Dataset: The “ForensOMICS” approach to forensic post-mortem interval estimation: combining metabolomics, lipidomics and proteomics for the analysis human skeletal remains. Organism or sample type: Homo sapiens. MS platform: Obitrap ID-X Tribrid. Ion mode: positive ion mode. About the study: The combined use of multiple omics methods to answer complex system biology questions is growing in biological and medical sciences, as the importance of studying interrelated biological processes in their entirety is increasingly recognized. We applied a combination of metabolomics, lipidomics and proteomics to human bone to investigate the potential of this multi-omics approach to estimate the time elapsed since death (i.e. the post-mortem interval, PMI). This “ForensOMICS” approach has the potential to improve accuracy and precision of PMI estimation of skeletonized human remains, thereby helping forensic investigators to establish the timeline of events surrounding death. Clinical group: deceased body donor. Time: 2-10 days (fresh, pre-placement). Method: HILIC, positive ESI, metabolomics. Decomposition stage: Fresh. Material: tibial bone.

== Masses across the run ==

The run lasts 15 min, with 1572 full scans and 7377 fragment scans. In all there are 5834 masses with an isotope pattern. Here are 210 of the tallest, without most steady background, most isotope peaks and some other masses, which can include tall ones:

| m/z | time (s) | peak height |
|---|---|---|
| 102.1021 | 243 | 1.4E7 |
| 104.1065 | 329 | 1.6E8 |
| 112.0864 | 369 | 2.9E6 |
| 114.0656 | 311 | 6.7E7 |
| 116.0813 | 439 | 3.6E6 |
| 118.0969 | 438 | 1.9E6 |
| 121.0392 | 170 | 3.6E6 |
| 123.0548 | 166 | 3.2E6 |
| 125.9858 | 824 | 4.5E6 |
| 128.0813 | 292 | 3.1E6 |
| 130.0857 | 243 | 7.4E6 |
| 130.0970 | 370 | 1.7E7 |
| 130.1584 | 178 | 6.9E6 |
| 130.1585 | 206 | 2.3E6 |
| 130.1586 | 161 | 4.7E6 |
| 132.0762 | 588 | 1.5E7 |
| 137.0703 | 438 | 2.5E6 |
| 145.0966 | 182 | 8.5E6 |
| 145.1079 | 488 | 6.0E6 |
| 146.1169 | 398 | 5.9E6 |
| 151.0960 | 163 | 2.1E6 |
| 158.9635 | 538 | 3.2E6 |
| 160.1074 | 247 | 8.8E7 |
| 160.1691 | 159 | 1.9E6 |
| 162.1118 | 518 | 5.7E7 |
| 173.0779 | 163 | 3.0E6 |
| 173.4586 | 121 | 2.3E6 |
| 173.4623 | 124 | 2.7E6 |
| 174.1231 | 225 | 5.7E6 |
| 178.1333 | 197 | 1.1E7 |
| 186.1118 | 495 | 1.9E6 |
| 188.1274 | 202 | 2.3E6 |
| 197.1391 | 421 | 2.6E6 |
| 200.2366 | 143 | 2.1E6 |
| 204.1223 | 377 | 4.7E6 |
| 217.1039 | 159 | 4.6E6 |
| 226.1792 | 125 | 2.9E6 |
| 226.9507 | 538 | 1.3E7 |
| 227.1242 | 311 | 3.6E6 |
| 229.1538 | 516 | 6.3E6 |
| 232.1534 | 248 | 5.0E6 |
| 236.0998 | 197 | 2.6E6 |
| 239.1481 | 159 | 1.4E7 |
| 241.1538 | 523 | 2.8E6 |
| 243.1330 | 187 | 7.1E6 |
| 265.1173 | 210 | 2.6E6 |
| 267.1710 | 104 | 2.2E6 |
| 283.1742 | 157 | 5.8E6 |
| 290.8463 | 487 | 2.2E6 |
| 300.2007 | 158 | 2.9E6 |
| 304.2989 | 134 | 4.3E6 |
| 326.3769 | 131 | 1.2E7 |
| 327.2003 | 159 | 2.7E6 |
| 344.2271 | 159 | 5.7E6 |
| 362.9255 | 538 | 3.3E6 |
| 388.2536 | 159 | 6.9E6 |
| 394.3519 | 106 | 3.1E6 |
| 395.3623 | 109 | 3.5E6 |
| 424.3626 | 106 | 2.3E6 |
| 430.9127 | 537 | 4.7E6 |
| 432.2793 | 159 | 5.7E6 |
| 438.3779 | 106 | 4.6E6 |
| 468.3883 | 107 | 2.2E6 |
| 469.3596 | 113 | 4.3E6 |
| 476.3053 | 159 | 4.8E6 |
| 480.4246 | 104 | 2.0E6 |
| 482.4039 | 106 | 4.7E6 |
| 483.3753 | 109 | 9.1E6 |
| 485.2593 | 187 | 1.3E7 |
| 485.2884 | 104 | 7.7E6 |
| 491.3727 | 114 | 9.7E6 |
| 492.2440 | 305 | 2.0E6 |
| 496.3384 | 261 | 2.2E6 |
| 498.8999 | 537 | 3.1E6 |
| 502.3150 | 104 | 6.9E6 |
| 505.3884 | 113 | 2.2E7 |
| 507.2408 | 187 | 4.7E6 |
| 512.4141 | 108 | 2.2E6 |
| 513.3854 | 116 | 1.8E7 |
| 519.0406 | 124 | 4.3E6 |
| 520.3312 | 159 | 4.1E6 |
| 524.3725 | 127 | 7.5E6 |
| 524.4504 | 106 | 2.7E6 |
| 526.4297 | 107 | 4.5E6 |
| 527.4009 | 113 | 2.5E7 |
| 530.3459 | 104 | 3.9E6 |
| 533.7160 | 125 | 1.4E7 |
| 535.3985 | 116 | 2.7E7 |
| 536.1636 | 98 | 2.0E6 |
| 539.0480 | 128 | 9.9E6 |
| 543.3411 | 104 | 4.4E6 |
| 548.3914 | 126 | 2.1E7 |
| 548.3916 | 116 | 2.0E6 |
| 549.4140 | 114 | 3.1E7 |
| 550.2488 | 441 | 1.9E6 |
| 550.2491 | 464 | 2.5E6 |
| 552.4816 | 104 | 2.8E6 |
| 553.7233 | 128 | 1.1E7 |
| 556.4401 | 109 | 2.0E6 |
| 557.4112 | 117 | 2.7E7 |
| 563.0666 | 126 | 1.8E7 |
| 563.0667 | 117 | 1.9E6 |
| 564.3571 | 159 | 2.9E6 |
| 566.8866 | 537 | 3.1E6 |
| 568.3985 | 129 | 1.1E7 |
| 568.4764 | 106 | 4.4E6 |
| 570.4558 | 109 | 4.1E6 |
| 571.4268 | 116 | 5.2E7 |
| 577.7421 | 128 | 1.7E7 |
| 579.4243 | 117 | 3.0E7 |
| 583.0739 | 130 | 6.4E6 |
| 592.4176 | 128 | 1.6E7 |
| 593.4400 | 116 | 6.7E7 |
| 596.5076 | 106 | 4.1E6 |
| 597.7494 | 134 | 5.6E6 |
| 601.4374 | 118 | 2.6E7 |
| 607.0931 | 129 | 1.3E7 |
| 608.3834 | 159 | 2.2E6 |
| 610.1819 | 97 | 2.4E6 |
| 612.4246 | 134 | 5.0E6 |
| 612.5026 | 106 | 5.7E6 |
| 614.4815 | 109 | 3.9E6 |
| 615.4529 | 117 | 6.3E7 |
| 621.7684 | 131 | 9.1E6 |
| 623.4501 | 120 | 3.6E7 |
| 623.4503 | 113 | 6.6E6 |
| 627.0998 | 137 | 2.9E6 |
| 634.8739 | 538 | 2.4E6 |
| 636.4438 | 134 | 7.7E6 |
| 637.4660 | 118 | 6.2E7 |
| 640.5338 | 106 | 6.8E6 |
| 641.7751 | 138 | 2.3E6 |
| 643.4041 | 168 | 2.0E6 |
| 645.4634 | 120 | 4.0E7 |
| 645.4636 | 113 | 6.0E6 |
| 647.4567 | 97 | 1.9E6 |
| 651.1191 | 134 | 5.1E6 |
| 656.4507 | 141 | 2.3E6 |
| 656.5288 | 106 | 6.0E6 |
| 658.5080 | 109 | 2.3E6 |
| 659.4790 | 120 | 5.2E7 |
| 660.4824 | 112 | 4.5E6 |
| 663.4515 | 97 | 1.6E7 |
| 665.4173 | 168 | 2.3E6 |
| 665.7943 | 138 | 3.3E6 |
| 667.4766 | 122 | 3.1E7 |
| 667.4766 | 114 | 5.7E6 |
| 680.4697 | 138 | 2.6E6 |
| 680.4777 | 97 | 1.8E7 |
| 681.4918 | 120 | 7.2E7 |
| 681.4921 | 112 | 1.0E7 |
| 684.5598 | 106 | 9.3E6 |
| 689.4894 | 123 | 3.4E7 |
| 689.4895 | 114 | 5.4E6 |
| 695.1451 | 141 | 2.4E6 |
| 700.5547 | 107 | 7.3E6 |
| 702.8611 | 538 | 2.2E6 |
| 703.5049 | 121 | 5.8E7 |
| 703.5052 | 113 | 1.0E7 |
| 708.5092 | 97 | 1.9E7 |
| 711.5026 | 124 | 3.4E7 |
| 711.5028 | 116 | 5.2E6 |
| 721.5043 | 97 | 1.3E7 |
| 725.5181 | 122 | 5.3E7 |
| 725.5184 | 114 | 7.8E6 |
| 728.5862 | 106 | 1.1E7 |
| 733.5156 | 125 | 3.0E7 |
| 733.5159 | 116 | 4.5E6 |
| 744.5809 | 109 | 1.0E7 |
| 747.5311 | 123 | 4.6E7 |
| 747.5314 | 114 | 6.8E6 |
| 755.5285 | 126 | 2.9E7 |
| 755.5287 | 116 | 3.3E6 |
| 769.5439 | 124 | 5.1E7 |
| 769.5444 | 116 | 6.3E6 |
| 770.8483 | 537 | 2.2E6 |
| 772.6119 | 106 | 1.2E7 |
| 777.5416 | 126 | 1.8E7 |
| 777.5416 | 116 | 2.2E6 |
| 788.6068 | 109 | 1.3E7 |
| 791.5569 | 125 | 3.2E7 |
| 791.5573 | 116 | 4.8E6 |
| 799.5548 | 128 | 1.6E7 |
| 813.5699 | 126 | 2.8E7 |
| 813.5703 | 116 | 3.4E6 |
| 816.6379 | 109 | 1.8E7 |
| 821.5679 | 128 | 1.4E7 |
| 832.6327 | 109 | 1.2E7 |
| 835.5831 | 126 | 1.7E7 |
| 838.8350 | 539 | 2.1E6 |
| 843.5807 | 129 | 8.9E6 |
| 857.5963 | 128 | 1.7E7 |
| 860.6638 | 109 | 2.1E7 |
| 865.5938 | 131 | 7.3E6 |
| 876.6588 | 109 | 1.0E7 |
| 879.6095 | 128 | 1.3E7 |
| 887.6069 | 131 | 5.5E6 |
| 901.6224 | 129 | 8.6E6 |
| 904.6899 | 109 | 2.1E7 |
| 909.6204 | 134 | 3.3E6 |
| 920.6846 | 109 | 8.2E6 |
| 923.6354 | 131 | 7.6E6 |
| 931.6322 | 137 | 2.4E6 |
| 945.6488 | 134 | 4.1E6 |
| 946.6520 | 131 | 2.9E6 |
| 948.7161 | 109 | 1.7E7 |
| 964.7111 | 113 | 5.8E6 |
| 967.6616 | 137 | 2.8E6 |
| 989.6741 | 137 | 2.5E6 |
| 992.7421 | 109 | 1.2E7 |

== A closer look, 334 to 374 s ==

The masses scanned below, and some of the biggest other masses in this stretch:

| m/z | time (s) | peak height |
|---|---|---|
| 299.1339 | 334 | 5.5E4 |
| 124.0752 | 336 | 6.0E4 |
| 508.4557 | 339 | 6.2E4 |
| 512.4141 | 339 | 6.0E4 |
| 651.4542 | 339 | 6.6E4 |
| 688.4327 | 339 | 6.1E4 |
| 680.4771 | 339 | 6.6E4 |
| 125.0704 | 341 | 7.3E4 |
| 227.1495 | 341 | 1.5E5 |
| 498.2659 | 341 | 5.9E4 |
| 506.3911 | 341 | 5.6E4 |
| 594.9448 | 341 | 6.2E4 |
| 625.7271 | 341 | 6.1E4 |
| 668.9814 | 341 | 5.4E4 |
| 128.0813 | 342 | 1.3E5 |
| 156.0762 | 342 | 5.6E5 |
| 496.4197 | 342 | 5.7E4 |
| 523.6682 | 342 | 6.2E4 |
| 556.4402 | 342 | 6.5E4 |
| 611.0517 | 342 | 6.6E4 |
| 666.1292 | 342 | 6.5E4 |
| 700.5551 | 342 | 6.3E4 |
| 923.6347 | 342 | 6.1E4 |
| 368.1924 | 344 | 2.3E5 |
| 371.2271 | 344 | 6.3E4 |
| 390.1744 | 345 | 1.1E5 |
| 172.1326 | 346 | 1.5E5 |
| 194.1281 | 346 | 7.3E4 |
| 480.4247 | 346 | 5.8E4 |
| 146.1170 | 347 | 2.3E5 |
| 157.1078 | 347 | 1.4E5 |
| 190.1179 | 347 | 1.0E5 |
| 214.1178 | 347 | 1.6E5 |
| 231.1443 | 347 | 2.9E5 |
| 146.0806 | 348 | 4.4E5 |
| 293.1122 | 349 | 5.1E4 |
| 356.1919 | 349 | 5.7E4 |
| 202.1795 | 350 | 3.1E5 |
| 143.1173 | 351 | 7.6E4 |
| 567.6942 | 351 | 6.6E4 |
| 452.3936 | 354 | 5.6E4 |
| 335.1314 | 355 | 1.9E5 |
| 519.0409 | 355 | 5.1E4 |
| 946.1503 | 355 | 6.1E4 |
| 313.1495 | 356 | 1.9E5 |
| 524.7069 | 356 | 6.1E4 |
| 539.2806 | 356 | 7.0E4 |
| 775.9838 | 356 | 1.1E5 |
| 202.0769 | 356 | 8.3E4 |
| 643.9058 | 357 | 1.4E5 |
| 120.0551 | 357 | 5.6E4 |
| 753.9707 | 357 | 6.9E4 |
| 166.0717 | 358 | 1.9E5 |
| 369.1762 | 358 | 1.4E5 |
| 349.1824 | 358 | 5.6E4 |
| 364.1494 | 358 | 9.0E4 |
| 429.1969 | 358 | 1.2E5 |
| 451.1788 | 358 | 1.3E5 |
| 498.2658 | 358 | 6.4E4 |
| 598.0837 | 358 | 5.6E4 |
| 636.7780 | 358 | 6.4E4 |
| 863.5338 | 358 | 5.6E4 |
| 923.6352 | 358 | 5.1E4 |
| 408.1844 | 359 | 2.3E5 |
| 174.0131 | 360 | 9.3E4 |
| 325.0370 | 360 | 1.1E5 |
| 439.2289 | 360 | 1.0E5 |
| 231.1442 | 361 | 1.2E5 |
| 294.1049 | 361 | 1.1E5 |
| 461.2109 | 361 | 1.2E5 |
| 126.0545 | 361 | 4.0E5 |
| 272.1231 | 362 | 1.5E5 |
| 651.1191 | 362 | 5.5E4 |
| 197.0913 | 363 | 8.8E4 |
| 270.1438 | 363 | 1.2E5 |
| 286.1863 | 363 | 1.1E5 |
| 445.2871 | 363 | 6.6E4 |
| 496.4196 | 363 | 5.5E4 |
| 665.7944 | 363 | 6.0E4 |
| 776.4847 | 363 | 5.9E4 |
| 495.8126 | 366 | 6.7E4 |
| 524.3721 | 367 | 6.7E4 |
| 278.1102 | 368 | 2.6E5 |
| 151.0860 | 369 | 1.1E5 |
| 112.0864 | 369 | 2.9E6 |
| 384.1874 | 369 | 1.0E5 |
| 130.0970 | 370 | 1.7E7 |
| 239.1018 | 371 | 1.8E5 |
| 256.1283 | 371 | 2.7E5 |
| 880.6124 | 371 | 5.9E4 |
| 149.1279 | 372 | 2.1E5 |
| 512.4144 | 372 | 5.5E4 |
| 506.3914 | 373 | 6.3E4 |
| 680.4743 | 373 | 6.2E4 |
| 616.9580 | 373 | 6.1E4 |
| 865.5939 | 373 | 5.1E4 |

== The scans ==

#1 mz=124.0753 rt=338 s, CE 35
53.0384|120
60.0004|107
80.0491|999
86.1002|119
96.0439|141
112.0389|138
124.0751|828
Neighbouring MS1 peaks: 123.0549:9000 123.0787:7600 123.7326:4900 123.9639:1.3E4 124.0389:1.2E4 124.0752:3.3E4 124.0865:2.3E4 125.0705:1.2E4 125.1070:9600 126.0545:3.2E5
Ion formula C7H10NO+; adduct and structure open. Confidence 1.00.
Peaks: 53.0384 = C4H5+ (loss of C3H5NO); 80.0491 = C5H6N+ (loss of C2H4O); 96.0439 = C5H6NO+ (loss of C2H4); 124.0751 = precursor

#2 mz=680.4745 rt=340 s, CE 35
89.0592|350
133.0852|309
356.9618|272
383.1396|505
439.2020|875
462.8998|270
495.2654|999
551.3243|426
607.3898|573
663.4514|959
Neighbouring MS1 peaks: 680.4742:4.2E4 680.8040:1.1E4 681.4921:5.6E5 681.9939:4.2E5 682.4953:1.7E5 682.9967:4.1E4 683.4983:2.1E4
C42H67NO4P+; most likely C42H63O4P as [M+NH4]+. No structure assigned.

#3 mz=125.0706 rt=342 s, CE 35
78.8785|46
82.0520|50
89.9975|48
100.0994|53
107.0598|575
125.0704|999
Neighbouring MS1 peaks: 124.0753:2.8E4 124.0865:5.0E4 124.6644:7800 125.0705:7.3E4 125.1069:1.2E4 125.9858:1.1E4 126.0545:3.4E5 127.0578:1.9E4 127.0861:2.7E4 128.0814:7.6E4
C6H9N2O+; most likely C6H8N2O as [M+H]+. No structure assigned. Confidence 0.85.
Peaks: 107.0598 = C6H7N2+ (loss of H2O); 125.0704 = precursor
Candidates for C6H8N2O [M+H]+, with the chance of each: 1H-1,4-diazepin-6-ylmethanol, OCC1=CNC=CN=C1 (0.26); 4-aminopyridine-3-methanol, Nc1ccncc1CO (0.10); (2-amino-3-pyridinyl)methanol, Nc1ncccc1CO (0.09); something else (0.55)

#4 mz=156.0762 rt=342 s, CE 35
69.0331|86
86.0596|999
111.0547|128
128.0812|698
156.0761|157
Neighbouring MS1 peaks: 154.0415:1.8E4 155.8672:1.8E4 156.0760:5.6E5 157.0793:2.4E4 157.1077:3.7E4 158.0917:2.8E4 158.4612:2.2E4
Ion formula C6H10N3O2+; adduct and structure open. Confidence 1.00.
Peaks: 69.0331 = C4H5O+ (loss of C2H5N3O); 86.0596 = C4H8NO+ (loss of C2H2N2O); 111.0547 = C5H7N2O+ (loss of CH3NO); 128.0812 = C5H10N3O+ (loss of CO); 156.0761 = precursor

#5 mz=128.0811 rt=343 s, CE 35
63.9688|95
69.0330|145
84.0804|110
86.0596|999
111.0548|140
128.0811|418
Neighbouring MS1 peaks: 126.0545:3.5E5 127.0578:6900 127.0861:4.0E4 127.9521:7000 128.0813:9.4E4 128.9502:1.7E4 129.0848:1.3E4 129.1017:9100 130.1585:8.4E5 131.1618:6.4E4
Ion formula C5H10N3O+; adduct and structure open. Confidence 1.00.
Peaks: 69.0330 = C4H5O+ (loss of CH5N3); 86.0596 = C4H8NO+ (loss of CH2N2); 111.0548 = C5H7N2O+ (loss of NH3); 128.0811 = precursor

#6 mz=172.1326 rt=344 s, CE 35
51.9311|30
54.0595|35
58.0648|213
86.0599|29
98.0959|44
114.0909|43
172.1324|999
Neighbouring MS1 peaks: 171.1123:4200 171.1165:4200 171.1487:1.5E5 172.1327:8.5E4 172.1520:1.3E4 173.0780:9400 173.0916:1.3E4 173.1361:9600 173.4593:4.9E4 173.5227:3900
Ion formula C9H18NO2+; adduct and structure open. Confidence 0.99.
Peaks: 58.0648 = C3H8N+; 86.0599 = C4H8NO+ (loss of C5H10O); 98.0959 = C6H12N+ (loss of C3H6O2); 114.0909 = C6H12NO+ (loss of C3H6O); 172.1324 = precursor

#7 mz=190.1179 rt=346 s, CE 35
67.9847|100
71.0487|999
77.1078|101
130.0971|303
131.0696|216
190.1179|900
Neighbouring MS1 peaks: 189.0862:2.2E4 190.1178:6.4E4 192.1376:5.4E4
C7H16N3O3+; most likely C7H15N3O3 as [M+H]+. No structure assigned. Confidence 0.97.
Peaks: 71.0487 = C4H7O+; 130.0971 = C5H12N3O+ (loss of C2H4O2); 131.0696 = C6H11O3+ (loss of CH5N3); 190.1179 = precursor
Candidates for C7H15N3O3 [M+H]+, with the chance of each: COC(=O)C(O)CCCNC(=N)N (in silico) (0.15); CC(=O)OC(CO)CCNC(=N)N (in silico) (0.03); something else (0.82)

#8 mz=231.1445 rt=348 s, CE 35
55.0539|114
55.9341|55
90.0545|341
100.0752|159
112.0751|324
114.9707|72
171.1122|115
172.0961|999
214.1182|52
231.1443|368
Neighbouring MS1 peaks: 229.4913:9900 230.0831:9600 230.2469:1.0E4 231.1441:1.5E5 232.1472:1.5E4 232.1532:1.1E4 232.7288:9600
C9H19N4O3+; most likely C9H18N4O3 as [M+H]+. No structure assigned. Confidence 0.98. Likely class: Carboxylic acids and derivatives.
Peaks: 55.0539 = C4H7+; 90.0545 = C3H8NO2+; 100.0752 = C5H10NO+; 112.0751 = C6H10NO+; 171.1122 = C8H15N2O2+ (loss of CH4N2O); 172.0961 = C8H14NO3+ (loss of CH5N3); 214.1182 = C9H16N3O3+ (loss of NH3); 231.1443 = precursor
Candidates for C9H18N4O3 [M+H]+, with the chance of each: COC(=O)CNC(=O)CCCCN=C(N)N (in silico) (0.09); NC(N)=NCCCCC(=O)NCCC(=O)O (in silico) (0.08); something else (0.83)

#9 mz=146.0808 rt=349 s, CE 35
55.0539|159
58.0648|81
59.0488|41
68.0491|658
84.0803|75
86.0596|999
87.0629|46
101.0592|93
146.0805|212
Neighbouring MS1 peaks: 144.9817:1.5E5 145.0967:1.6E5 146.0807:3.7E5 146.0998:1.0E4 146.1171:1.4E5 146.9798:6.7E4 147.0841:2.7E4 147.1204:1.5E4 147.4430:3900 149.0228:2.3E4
C6H12NO3+; most likely C6H11NO3 as [M+H]+. No structure assigned. Confidence 0.99.
Peaks: 55.0539 = C4H7+ (loss of C2H5NO3); 58.0648 = C3H8N+ (loss of C3H4O3); 59.0488 = C3H7O+ (loss of C3H5NO2); 68.0491 = C4H6N+ (loss of C2H6O3); 84.0803 = C5H10N+ (loss of CH2O3); 86.0596 = C4H8NO+ (loss of C2H4O2); 101.0592 = C5H9O2+ (loss of CH3NO); 146.0805 = precursor
Candidates for C6H11NO3 [M+H]+, with the chance of each: COC(=O)C1CC(O)CN1 (0.43); something else (0.57)

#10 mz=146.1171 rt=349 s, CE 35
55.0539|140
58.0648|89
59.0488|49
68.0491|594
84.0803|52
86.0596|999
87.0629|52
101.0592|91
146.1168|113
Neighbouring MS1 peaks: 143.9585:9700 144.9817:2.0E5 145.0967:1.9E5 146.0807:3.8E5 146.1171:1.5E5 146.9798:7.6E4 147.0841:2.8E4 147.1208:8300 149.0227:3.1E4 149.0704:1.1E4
Ion formula C7H16NO2+; adduct and structure open. Confidence 1.00.
Peaks: 55.0539 = C4H7+ (loss of C3H9NO2); 58.0648 = C3H8N+ (loss of C4H8O2); 59.0488 = C3H7O+ (loss of C4H9NO); 68.0491 = C4H6N+; 84.0803 = C5H10N+ (loss of C2H6O2); 86.0596 = C4H8NO+ (loss of C3H8O); 101.0592 = C5H9O2+ (loss of C2H7N); 146.1168 = precursor

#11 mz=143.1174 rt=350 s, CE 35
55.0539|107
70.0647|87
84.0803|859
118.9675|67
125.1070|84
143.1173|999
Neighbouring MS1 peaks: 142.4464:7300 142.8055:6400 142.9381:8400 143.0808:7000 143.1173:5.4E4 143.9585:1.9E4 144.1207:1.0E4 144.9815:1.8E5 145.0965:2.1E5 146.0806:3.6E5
C7H15N2O+; most likely C7H14N2O as [M+H]+. No structure assigned. Confidence 0.94.
Peaks: 55.0539 = C4H7+ (loss of C3H8N2O); 70.0647 = C4H8N+ (loss of C3H7NO); 84.0803 = C5H10N+ (loss of C2H5NO); 125.1070 = C7H13N2+ (loss of H2O); 143.1173 = precursor

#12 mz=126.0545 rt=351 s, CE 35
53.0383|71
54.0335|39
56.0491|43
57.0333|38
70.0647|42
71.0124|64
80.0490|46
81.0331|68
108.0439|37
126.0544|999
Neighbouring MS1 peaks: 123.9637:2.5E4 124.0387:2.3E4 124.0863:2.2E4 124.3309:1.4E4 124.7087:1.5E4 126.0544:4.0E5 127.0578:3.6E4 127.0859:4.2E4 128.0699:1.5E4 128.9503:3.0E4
Ion formula C6H8NO2+; adduct and structure open. Confidence 1.00.
Peaks: 53.0383 = C4H5+ (loss of C2H3NO2); 54.0335 = C3H4N+ (loss of C3H4O2); 56.0491 = C3H6N+ (loss of C3H2O2); 57.0333 = C3H5O+ (loss of C3H3NO); 70.0647 = C4H8N+ (loss of C2O2); 71.0124 = C3H3O2+ (loss of C3H5N); 80.0490 = C5H6N+ (loss of CH2O2); 81.0331 = C5H5O+ (loss of CH3NO); 108.0439 = C6H6NO+ (loss of H2O); 126.0544 = precursor

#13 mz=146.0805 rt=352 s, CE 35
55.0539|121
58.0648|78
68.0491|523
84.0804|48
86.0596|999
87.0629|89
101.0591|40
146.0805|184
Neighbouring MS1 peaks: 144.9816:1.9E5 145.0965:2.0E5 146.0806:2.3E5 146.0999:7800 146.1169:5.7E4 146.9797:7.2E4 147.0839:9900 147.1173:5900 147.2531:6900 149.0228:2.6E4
C6H12NO3+; most likely C6H11NO3 as [M+H]+. No structure assigned. Confidence 0.99.
Peaks: 55.0539 = C4H7+ (loss of C2H5NO3); 58.0648 = C3H8N+ (loss of C3H4O3); 68.0491 = C4H6N+ (loss of C2H6O3); 84.0804 = C5H10N+ (loss of CH2O3); 86.0596 = C4H8NO+ (loss of C2H4O2); 101.0591 = C5H9O2+ (loss of CH3NO); 146.0805 = precursor
Candidates for C6H11NO3 [M+H]+, with the chance of each: COC(=O)C1CC(O)CN1 (0.43); something else (0.57)

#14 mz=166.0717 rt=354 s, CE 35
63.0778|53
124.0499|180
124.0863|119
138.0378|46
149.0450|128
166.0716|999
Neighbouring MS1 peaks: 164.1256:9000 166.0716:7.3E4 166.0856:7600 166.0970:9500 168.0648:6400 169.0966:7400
C6H8N5O+; most likely C6H7N5O as [M+H]+. No structure assigned. Confidence 0.99.
Peaks: 124.0499 = C5H6N3O+ (loss of CH2N2); 149.0450 = C6H5N4O+ (loss of NH3); 166.0716 = precursor
Candidates for C6H7N5O [M+H]+, with the chance of each: 7-MeG, Cn1cnc2nc(N)nc(O)c21 (0.22); 9-Methylguanine, Cn1cnc2c(O)nc(N)nc21 (0.10); something else (0.68)

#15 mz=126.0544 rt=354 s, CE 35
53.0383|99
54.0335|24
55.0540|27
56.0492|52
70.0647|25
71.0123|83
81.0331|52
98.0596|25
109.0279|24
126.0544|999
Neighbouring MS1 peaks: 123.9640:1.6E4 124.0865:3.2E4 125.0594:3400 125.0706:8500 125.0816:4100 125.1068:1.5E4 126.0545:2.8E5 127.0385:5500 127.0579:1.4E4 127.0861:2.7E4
C6H8NO2+; most likely C6H7NO2 as [M+H]+. No structure assigned. Confidence 0.98.
Peaks: 53.0383 = C4H5+ (loss of C2H3NO2); 54.0335 = C3H4N+ (loss of C3H4O2); 55.0540 = C4H7+ (loss of C2HNO2); 56.0492 = C3H6N+ (loss of C3H2O2); 70.0647 = C4H8N+ (loss of C2O2); 71.0123 = C3H3O2+ (loss of C3H5N); 81.0331 = C5H5O+ (loss of CH3NO); 98.0596 = C5H8NO+ (loss of CO); 109.0279 = C6H5O2+ (loss of NH3); 126.0544 = precursor
Candidates for C6H7NO2 [M+H]+, with the chance of each: 2-methyl-4H-1,4-oxazepin-5-one, CC1=CNC(=O)C=CO1 (0.06); Cc1occc(=O)c1N (in silico) (0.04); Cc1c(N)occc1=O (in silico) (0.03); something else (0.87)

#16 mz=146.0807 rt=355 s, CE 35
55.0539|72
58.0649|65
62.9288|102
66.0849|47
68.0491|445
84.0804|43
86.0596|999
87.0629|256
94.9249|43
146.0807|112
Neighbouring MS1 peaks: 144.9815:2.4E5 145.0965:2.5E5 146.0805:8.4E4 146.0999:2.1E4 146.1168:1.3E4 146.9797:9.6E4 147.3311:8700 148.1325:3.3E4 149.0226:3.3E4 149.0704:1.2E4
C6H12NO3+; most likely C6H11NO3 as [M+H]+. No structure assigned. Confidence 0.98.
Peaks: 55.0539 = C4H7+ (loss of C2H5NO3); 58.0649 = C3H8N+ (loss of C3H4O3); 68.0491 = C4H6N+ (loss of C2H6O3); 84.0804 = C5H10N+ (loss of CH2O3); 86.0596 = C4H8NO+ (loss of C2H4O2); 146.0807 = precursor
Candidates for C6H11NO3 [M+H]+, with the chance of each: COC(=O)C1CC(O)CN1 (0.43); something else (0.57)

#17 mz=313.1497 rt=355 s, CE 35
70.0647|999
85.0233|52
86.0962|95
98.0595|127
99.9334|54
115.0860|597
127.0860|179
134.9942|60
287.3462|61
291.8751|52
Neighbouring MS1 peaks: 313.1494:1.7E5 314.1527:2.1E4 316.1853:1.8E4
C13H21N4O5+; most likely C13H20N4O5 as [M+H]+. No structure assigned. Confidence 0.90.
Peaks: 70.0647 = C4H8N+; 86.0962 = C5H12N+; 98.0595 = C5H8NO+; 115.0860 = C5H11N2O+; 127.0860 = C6H11N2O+

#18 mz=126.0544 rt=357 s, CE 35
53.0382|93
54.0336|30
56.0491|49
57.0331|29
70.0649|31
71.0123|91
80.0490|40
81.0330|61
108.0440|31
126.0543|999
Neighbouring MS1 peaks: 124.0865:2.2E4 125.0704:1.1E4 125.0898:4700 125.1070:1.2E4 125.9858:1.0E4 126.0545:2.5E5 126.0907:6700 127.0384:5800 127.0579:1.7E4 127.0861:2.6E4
Ion formula C6H8NO2+; adduct and structure open. Confidence 1.00.
Peaks: 53.0382 = C4H5+ (loss of C2H3NO2); 54.0336 = C3H4N+ (loss of C3H4O2); 56.0491 = C3H6N+ (loss of C3H2O2); 57.0331 = C3H5O+ (loss of C3H3NO); 70.0649 = C4H8N+ (loss of C2O2); 71.0123 = C3H3O2+ (loss of C3H5N); 80.0490 = C5H6N+ (loss of CH2O2); 81.0330 = C5H5O+ (loss of CH3NO); 108.0440 = C6H6NO+ (loss of H2O); 126.0543 = precursor

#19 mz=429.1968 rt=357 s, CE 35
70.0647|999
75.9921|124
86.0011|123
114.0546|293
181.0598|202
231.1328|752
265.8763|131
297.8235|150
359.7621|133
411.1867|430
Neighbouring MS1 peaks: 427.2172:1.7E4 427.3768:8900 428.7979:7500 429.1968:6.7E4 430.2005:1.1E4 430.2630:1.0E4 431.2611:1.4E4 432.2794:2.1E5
Precursor loses H2O to 411.1867.

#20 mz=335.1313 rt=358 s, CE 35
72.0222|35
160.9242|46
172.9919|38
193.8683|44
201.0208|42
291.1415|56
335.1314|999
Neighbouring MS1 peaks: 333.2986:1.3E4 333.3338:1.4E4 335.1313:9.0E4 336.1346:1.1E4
Comes out with scan 17, and together they fit one molecule, C13H20N4O5, as [M+H]+ there and [M+Na]+ here. So this ion is probably C13H20N4NaO5+.

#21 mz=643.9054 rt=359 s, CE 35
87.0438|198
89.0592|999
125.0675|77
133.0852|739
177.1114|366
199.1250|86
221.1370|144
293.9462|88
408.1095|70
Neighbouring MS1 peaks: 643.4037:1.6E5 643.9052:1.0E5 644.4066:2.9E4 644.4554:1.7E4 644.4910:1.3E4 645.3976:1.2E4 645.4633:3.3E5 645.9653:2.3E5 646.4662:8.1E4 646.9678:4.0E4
Not annotated. The spectrum may be mixed.

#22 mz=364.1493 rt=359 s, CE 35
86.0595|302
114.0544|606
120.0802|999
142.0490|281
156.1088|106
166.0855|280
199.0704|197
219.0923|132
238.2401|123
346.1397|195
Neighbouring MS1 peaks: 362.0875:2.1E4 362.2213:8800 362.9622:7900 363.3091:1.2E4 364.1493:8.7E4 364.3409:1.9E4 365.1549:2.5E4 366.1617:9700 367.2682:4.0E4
C17H22N3O6+; most likely C17H21N3O6 as [M+H]+. No structure assigned. Confidence 0.95.
Peaks: 86.0595 = C4H8NO+; 114.0544 = C5H8NO2+; 120.0802 = C8H10N+; 142.0490 = C6H8NO3+; 166.0855 = C9H12NO2+; 199.0704 = C8H11N2O4+
Candidates for C17H21N3O6 [M+H]+, with the chance of each: O=CN1CC(O)CC1C(=O)NCC(=O)NC(Cc1ccccc1)C(=O)O (in silico) (0.19); something else (0.81)

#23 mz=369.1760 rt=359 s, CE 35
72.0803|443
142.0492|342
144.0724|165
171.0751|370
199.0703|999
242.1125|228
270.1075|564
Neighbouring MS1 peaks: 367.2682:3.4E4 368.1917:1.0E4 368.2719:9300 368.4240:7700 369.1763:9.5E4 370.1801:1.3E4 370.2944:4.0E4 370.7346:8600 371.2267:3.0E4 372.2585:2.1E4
Ranked ion formulas (unconfirmed): C16H25N4O6+, score 0.68. Top candidate: [M+H]+ of C16H24N4O6. Under C16H25N4O6+: assigned ions: 270.1075 C11H16N3O5+, 242.1125 C10H16N3O4+, 199.0703 C8H11N2O4+, 171.0751 C7H11N2O3+, 142.0492 C6H8NO3+, 72.0803 C4H10N+.

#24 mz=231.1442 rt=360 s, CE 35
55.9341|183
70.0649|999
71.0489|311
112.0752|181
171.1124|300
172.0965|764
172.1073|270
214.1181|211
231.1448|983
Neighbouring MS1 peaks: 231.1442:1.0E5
C9H19N4O3+; most likely C9H18N4O3 as [M+H]+. No structure assigned. Confidence 0.96. Likely class: Carboxylic acids and derivatives.
Peaks: 70.0649 = C4H8N+; 71.0489 = C4H7O+; 112.0752 = C6H10NO+; 171.1124 = C8H15N2O2+ (loss of CH4N2O); 172.0965 = C8H14NO3+ (loss of CH5N3); 172.1073 = C7H14N3O2+ (loss of C2H5NO); 214.1181 = C9H16N3O3+ (loss of NH3); 231.1448 = precursor
Candidates for C9H18N4O3 [M+H]+, with the chance of each: COC(=O)C(CCCN=C(N)N)NC(C)=O (0.12); something else (0.88)

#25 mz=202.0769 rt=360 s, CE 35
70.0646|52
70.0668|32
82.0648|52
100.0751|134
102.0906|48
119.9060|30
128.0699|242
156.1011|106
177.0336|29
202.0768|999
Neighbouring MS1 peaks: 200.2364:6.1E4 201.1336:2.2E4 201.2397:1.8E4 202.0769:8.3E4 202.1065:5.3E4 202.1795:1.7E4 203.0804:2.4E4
No confident match or formula.

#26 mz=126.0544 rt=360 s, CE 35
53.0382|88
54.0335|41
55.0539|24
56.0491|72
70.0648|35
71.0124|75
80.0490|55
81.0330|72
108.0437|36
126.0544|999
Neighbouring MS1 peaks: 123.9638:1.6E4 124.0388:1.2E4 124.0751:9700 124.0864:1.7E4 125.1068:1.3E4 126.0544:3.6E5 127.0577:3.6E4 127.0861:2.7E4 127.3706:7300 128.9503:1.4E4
Ion formula C6H8NO2+; adduct and structure open. Confidence 1.00.
Peaks: 53.0382 = C4H5+ (loss of C2H3NO2); 54.0335 = C3H4N+ (loss of C3H4O2); 55.0539 = C4H7+ (loss of C2HNO2); 56.0491 = C3H6N+ (loss of C3H2O2); 70.0648 = C4H8N+ (loss of C2O2); 71.0124 = C3H3O2+ (loss of C3H5N); 80.0490 = C5H6N+ (loss of CH2O2); 81.0330 = C5H5O+ (loss of CH3NO); 108.0437 = C6H6NO+ (loss of H2O); 126.0544 = precursor

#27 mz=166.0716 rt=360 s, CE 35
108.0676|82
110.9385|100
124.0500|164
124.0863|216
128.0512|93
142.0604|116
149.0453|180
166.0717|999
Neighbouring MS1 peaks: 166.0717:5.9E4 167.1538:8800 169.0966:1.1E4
C6H8N5O+; most likely C6H7N5O as [M+H]+. No structure assigned.

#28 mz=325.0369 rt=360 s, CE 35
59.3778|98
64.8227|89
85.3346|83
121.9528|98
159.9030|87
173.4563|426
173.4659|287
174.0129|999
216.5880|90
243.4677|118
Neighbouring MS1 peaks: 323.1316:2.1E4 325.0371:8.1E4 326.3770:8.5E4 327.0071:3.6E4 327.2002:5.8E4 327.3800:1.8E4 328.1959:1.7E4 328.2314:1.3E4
Tentative composition C11H15N2NaO4PS+. Confidence 0.62.

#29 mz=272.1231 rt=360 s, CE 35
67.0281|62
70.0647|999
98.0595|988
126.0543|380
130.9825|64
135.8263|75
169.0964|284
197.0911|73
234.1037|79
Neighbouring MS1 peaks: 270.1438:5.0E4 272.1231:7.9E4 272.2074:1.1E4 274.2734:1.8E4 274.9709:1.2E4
C11H18N3O5+; most likely C11H17N3O5 as [M+H]+. No structure assigned. Confidence 0.96.
Peaks: 67.0281 = C3H3N2+; 70.0647 = C4H8N+; 98.0595 = C5H8NO+; 126.0543 = C6H8NO2+; 169.0964 = C8H13N2O2+; 197.0911 = C9H13N2O3+ (loss of C2H5NO2)
Candidates for C11H17N3O5 [M+H]+, with the chance of each: CC(NC(=O)C1CCCN1C=O)C(=O)NCC(=O)O (in silico) (0.21); something else (0.79)

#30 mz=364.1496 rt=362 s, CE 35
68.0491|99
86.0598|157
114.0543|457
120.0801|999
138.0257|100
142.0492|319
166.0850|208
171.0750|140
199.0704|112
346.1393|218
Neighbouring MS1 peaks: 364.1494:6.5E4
C17H22N3O6+; most likely C17H21N3O6 as [M+H]+. No structure assigned. Confidence 0.94.
Peaks: 68.0491 = C4H6N+; 86.0598 = C4H8NO+; 114.0543 = C5H8NO2+; 120.0801 = C8H10N+; 142.0492 = C6H8NO3+; 166.0850 = C9H12NO2+; 171.0750 = C7H11N2O3+; 199.0704 = C8H11N2O4+
Candidates for C17H21N3O6 [M+H]+, with the chance of each: O=CN1CC(O)CC1C(=O)NCC(=O)NC(Cc1ccccc1)C(=O)O (in silico) (0.19); something else (0.81)

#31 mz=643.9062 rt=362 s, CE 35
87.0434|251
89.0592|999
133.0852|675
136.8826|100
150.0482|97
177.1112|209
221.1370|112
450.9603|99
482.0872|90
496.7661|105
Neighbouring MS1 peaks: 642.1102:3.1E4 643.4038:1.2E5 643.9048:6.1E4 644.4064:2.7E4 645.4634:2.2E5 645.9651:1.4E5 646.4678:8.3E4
Unassigned. The spectrum may be mixed.

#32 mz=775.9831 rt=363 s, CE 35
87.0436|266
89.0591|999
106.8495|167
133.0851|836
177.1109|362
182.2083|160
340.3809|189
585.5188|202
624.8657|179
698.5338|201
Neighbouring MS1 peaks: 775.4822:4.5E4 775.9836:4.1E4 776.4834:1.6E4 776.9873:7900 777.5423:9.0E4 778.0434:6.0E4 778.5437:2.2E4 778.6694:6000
Unknown. The spectrum may be mixed.

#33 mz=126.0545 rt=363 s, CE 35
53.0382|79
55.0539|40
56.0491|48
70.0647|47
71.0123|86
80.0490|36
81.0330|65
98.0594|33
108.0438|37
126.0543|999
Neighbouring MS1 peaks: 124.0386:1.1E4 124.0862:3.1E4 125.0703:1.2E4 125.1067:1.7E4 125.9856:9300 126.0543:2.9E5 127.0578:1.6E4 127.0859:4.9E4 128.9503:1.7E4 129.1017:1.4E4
Ion formula C6H8NO2+; adduct and structure open. Confidence 1.00.
Peaks: 53.0382 = C4H5+ (loss of C2H3NO2); 55.0539 = C4H7+ (loss of C2HNO2); 56.0491 = C3H6N+ (loss of C3H2O2); 70.0647 = C4H8N+ (loss of C2O2); 71.0123 = C3H3O2+ (loss of C3H5N); 80.0490 = C5H6N+ (loss of CH2O2); 81.0330 = C5H5O+ (loss of CH3NO); 98.0594 = C5H8NO+ (loss of CO); 108.0438 = C6H6NO+ (loss of H2O); 126.0543 = precursor

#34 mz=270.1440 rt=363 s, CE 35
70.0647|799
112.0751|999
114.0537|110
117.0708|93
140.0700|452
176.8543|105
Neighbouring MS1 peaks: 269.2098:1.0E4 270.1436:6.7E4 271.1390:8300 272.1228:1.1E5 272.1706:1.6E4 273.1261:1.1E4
Ion formula C12H20N3O4+; adduct and structure open. Confidence 0.97.
Peaks: 70.0647 = C4H8N+; 112.0751 = C6H10NO+; 114.0537 = C5H8NO2+; 140.0700 = C7H10NO2+

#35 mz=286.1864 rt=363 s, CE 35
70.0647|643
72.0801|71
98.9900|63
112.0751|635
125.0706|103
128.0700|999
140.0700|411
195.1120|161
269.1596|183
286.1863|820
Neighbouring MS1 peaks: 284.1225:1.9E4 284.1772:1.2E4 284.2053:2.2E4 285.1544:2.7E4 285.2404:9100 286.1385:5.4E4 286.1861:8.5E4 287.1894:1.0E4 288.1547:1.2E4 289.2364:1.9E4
Level 4: C12H23N5O3 | [M+H]+.
Peaks: 70.0647 = C4H8N+; 72.0801 = C4H10N+; 112.0751 = C6H10NO+; 125.0706 = C6H9N2O+; 128.0700 = C6H10NO2+; 140.0700 = C7H10NO2+; 195.1120 = C10H15N2O2+ (loss of C2H9N3O); 269.1596 = C12H21N4O3+ (loss of NH3); 286.1863 = precursor

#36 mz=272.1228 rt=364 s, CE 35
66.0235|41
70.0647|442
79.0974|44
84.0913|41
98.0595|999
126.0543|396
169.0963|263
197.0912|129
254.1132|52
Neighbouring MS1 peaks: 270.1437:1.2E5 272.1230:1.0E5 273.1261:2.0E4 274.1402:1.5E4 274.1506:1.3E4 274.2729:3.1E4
C11H18N3O5+; most likely C11H17N3O5 as [M+H]+. No structure assigned. Confidence 0.96.
Peaks: 70.0647 = C4H8N+; 98.0595 = C5H8NO+; 126.0543 = C6H8NO2+; 169.0963 = C8H13N2O2+; 197.0912 = C9H13N2O3+ (loss of C2H5NO2)
Candidates for C11H17N3O5 [M+H]+, with the chance of each: CC(NC(=O)C1CCCN1C=O)C(=O)NCC(=O)O (in silico) (0.21); something else (0.79)

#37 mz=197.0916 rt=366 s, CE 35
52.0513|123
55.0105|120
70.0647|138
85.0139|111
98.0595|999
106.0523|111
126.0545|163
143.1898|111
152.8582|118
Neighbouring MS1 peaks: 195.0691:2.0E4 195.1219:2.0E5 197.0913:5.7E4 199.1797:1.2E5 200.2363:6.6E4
Ion formula C9H13N2O3+; adduct and structure open. Confidence 0.99.
Peaks: 70.0647 = C4H8N+; 98.0595 = C5H8NO+ (loss of C4H5NO2); 106.0523 = C6H6N2+•; 126.0545 = C6H8NO2+ (loss of C3H5NO)
Candidates for C9H14N2O4 [M+H-H2O]+, with the chance of each: 2-[[2-(2-oxopyrrolidin-1-yl)acetyl]amino]propanoic acid, CC(NC(=O)CN1CCCC1=O)C(=O)O (0.23); something else (0.77)

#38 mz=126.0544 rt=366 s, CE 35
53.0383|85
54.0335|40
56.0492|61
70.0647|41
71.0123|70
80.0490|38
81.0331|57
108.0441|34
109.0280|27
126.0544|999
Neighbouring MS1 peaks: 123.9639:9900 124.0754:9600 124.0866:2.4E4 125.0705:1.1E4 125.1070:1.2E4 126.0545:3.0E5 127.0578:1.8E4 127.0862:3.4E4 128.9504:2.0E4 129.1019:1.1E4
Ion formula C6H8NO2+; adduct and structure open. Confidence 1.00.
Peaks: 53.0383 = C4H5+ (loss of C2H3NO2); 54.0335 = C3H4N+ (loss of C3H4O2); 56.0492 = C3H6N+ (loss of C3H2O2); 70.0647 = C4H8N+ (loss of C2O2); 71.0123 = C3H3O2+ (loss of C3H5N); 80.0490 = C5H6N+ (loss of CH2O2); 81.0331 = C5H5O+ (loss of CH3NO); 108.0441 = C6H6NO+ (loss of H2O); 109.0280 = C6H5O2+ (loss of NH3); 126.0544 = precursor

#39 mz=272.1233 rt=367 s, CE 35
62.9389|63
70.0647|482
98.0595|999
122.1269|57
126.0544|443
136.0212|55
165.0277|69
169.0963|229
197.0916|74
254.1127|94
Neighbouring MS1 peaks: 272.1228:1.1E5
C11H18N3O5+; most likely C11H17N3O5 as [M+H]+. No structure assigned. Confidence 0.96.
Peaks: 70.0647 = C4H8N+; 98.0595 = C5H8NO+; 126.0544 = C6H8NO2+; 169.0963 = C8H13N2O2+; 197.0916 = C9H13N2O3+ (loss of C2H5NO2); 254.1127 = C11H16N3O4+ (loss of H2O)
Candidates for C11H17N3O5 [M+H]+, with the chance of each: CC(NC(=O)C1CCCN1C=O)C(=O)NCC(=O)O (in silico) (0.21); something else (0.79)

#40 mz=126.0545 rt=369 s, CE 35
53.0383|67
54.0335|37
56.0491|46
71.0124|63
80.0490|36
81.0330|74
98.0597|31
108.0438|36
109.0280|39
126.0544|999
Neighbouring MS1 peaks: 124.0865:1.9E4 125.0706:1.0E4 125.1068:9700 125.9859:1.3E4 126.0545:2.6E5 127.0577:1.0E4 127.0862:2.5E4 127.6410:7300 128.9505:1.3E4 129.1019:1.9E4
Ion formula C6H8NO2+; adduct and structure open. May be an in-source fragment. Confidence 1.00.
Peaks: 53.0383 = C4H5+ (loss of C2H3NO2); 54.0335 = C3H4N+ (loss of C3H4O2); 56.0491 = C3H6N+ (loss of C3H2O2); 71.0124 = C3H3O2+ (loss of C3H5N); 80.0490 = C5H6N+ (loss of CH2O2); 81.0330 = C5H5O+ (loss of CH3NO); 98.0597 = C5H8NO+ (loss of CO); 108.0438 = C6H6NO+ (loss of H2O); 109.0280 = C6H5O2+ (loss of NH3); 126.0544 = precursor

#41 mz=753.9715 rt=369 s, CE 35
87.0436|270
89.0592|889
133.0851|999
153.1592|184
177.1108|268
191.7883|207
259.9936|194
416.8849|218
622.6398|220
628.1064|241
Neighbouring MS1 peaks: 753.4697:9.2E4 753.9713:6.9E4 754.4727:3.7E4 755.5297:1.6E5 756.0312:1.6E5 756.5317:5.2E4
No annotation. The spectrum may be mixed.

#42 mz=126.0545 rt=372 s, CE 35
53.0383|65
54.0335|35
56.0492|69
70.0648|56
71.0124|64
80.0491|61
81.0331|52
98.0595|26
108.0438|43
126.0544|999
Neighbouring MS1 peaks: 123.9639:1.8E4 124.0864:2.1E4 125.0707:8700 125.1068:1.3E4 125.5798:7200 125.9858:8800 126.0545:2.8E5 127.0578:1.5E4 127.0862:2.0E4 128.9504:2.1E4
Ion formula C6H8NO2+; adduct and structure open. May be an in-source fragment. Confidence 1.00.
Peaks: 53.0383 = C4H5+ (loss of C2H3NO2); 54.0335 = C3H4N+ (loss of C3H4O2); 56.0492 = C3H6N+ (loss of C3H2O2); 70.0648 = C4H8N+ (loss of C2O2); 71.0124 = C3H3O2+ (loss of C3H5N); 80.0491 = C5H6N+ (loss of CH2O2); 81.0331 = C5H5O+ (loss of CH3NO); 98.0595 = C5H8NO+ (loss of CO); 108.0438 = C6H6NO+ (loss of H2O); 126.0544 = precursor

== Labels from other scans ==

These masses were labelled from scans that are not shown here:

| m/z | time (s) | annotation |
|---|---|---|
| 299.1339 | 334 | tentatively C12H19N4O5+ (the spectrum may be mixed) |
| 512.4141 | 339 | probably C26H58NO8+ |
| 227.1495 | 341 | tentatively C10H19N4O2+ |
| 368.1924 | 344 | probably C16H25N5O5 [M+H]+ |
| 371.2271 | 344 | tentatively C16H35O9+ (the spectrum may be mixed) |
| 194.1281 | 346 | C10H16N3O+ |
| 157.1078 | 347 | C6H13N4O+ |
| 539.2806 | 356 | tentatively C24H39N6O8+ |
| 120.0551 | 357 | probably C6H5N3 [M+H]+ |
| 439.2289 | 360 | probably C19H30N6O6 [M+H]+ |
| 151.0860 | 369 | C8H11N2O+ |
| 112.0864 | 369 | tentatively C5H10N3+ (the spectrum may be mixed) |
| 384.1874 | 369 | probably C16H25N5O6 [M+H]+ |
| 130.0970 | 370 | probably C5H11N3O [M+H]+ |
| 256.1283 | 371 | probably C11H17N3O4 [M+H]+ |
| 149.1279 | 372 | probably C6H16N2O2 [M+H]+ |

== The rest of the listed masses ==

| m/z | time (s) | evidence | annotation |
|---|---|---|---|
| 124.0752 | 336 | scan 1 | C7H10NO+ |
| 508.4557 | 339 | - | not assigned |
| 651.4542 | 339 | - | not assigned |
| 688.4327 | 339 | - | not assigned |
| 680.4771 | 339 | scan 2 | probably C42H63O4P [M+NH4]+ |
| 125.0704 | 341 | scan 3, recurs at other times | probably C6H8N2O [M+H]+ (perhaps background, or a peak's tail) |
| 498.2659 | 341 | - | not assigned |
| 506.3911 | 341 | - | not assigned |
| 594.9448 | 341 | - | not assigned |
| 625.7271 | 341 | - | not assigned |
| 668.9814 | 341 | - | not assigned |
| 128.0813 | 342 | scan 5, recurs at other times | C5H10N3O+ (perhaps background, or a peak's tail) |
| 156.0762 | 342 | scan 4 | C6H10N3O2+ |
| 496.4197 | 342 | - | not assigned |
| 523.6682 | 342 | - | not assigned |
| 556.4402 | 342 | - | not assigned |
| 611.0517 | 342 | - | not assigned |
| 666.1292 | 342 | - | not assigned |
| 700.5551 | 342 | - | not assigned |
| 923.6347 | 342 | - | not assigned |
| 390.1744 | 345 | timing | probably [M+Na]+ of the molecule that gives 368.1924 (C16H25N5O5) |
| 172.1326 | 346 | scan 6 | C9H18NO2+ |
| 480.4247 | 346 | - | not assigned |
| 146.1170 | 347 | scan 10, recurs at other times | C7H16NO2+ (perhaps background, or a peak's tail) |
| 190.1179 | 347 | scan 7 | probably C7H15N3O3 [M+H]+ |
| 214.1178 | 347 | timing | probably [M+H-NH3]+ of the molecule that gives 231.1443 (C9H18N4O3) |
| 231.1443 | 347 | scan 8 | probably C9H18N4O3 [M+H]+ |
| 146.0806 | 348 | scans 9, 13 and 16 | probably C6H11NO3 [M+H]+ |
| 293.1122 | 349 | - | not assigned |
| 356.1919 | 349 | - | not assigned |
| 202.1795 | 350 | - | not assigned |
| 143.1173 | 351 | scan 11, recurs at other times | probably C7H14N2O [M+H]+ (perhaps background, or a peak's tail) |
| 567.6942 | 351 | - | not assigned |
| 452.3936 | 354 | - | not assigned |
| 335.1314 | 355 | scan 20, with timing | probably [M+Na]+ of the molecule that gives 313.1495 (C13H20N4O5) |
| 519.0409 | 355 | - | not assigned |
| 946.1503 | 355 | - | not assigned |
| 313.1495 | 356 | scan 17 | probably C13H20N4O5 [M+H]+ |
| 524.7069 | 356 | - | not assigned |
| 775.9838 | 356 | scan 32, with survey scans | probably an isotope peak of 775.4819 |
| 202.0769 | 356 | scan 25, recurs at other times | not assigned (perhaps background, or a peak's tail) |
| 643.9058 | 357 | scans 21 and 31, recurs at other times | not assigned (perhaps background, or a peak's tail) |
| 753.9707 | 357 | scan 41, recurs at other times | not assigned (perhaps background, or a peak's tail) |
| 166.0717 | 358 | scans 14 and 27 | probably C6H7N5O [M+H]+ |
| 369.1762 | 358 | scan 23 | not assigned |
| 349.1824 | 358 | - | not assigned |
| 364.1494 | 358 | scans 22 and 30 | probably C17H21N3O6 [M+H]+ |
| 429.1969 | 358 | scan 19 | not assigned |
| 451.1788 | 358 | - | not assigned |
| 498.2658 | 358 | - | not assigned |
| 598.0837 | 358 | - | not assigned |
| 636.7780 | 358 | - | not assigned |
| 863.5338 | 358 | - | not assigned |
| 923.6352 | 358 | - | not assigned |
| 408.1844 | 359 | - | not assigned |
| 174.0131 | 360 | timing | probably an in-source fragment of the molecule that gives 325.0370 (tentatively C11H15N2NaO4PS+) |
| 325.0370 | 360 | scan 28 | tentatively C11H15N2NaO4PS+ |
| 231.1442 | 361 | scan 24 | probably C9H18N4O3 [M+H]+ |
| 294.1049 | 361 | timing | probably [M+Na]+ of the molecule that gives 272.1231 (C11H17N3O5) |
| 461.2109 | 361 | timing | probably [M+Na]+ of the molecule that gives 439.2289 (C19H30N6O6) |
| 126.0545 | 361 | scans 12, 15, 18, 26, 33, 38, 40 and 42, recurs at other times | probably C6H7NO2 [M+H]+ (perhaps background, or a peak's tail) |
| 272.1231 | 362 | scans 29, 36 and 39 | probably C11H17N3O5 [M+H]+ |
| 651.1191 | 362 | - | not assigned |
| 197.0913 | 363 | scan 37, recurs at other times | C9H13N2O3+ (perhaps background, or a peak's tail) |
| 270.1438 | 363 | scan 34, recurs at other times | C12H20N3O4+ (perhaps background, or a peak's tail) |
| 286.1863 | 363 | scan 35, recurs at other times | probably C12H23N5O3 [M+H]+ (perhaps background, or a peak's tail) |
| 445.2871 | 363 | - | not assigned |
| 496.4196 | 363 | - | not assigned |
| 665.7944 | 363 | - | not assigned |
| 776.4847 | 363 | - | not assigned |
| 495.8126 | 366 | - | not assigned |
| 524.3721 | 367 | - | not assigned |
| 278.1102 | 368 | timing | probably [M+Na]+ of the molecule that gives 256.1283 (C11H17N3O4) |
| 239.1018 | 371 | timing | probably [M+H-NH3]+ of the molecule that gives 256.1283 (C11H17N3O4) |
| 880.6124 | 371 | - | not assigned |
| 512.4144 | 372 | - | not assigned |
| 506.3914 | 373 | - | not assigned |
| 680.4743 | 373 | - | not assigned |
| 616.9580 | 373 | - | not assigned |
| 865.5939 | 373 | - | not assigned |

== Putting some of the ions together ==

- At 344 s, 2 masses probably come from one molecule, C16H25N5O5: 368.1924 [M+H]+ and 390.1744 [M+Na]+.
- At 347 s, 2 masses probably come from one molecule, C9H18N4O3: 231.1443 [M+H]+ and 214.1178 [M+H-NH3]+.
- At 356 s, 2 masses probably come from one molecule, C13H20N4O5: 313.1495 [M+H]+ and 335.1314 [M+Na]+.
- At 360 s, 2 masses probably come from one molecule, C19H30N6O6: 439.2289 [M+H]+ and 461.2109 [M+Na]+.
- At 362 s, 2 masses probably come from one molecule, C11H17N3O5: 272.1231 [M+H]+ and 294.1049 [M+Na]+.
- At 371 s, 3 masses probably come from one molecule, C11H17N3O4: 256.1283 [M+H]+, 278.1102 [M+Na]+ and 239.1018 [M+H-NH3]+.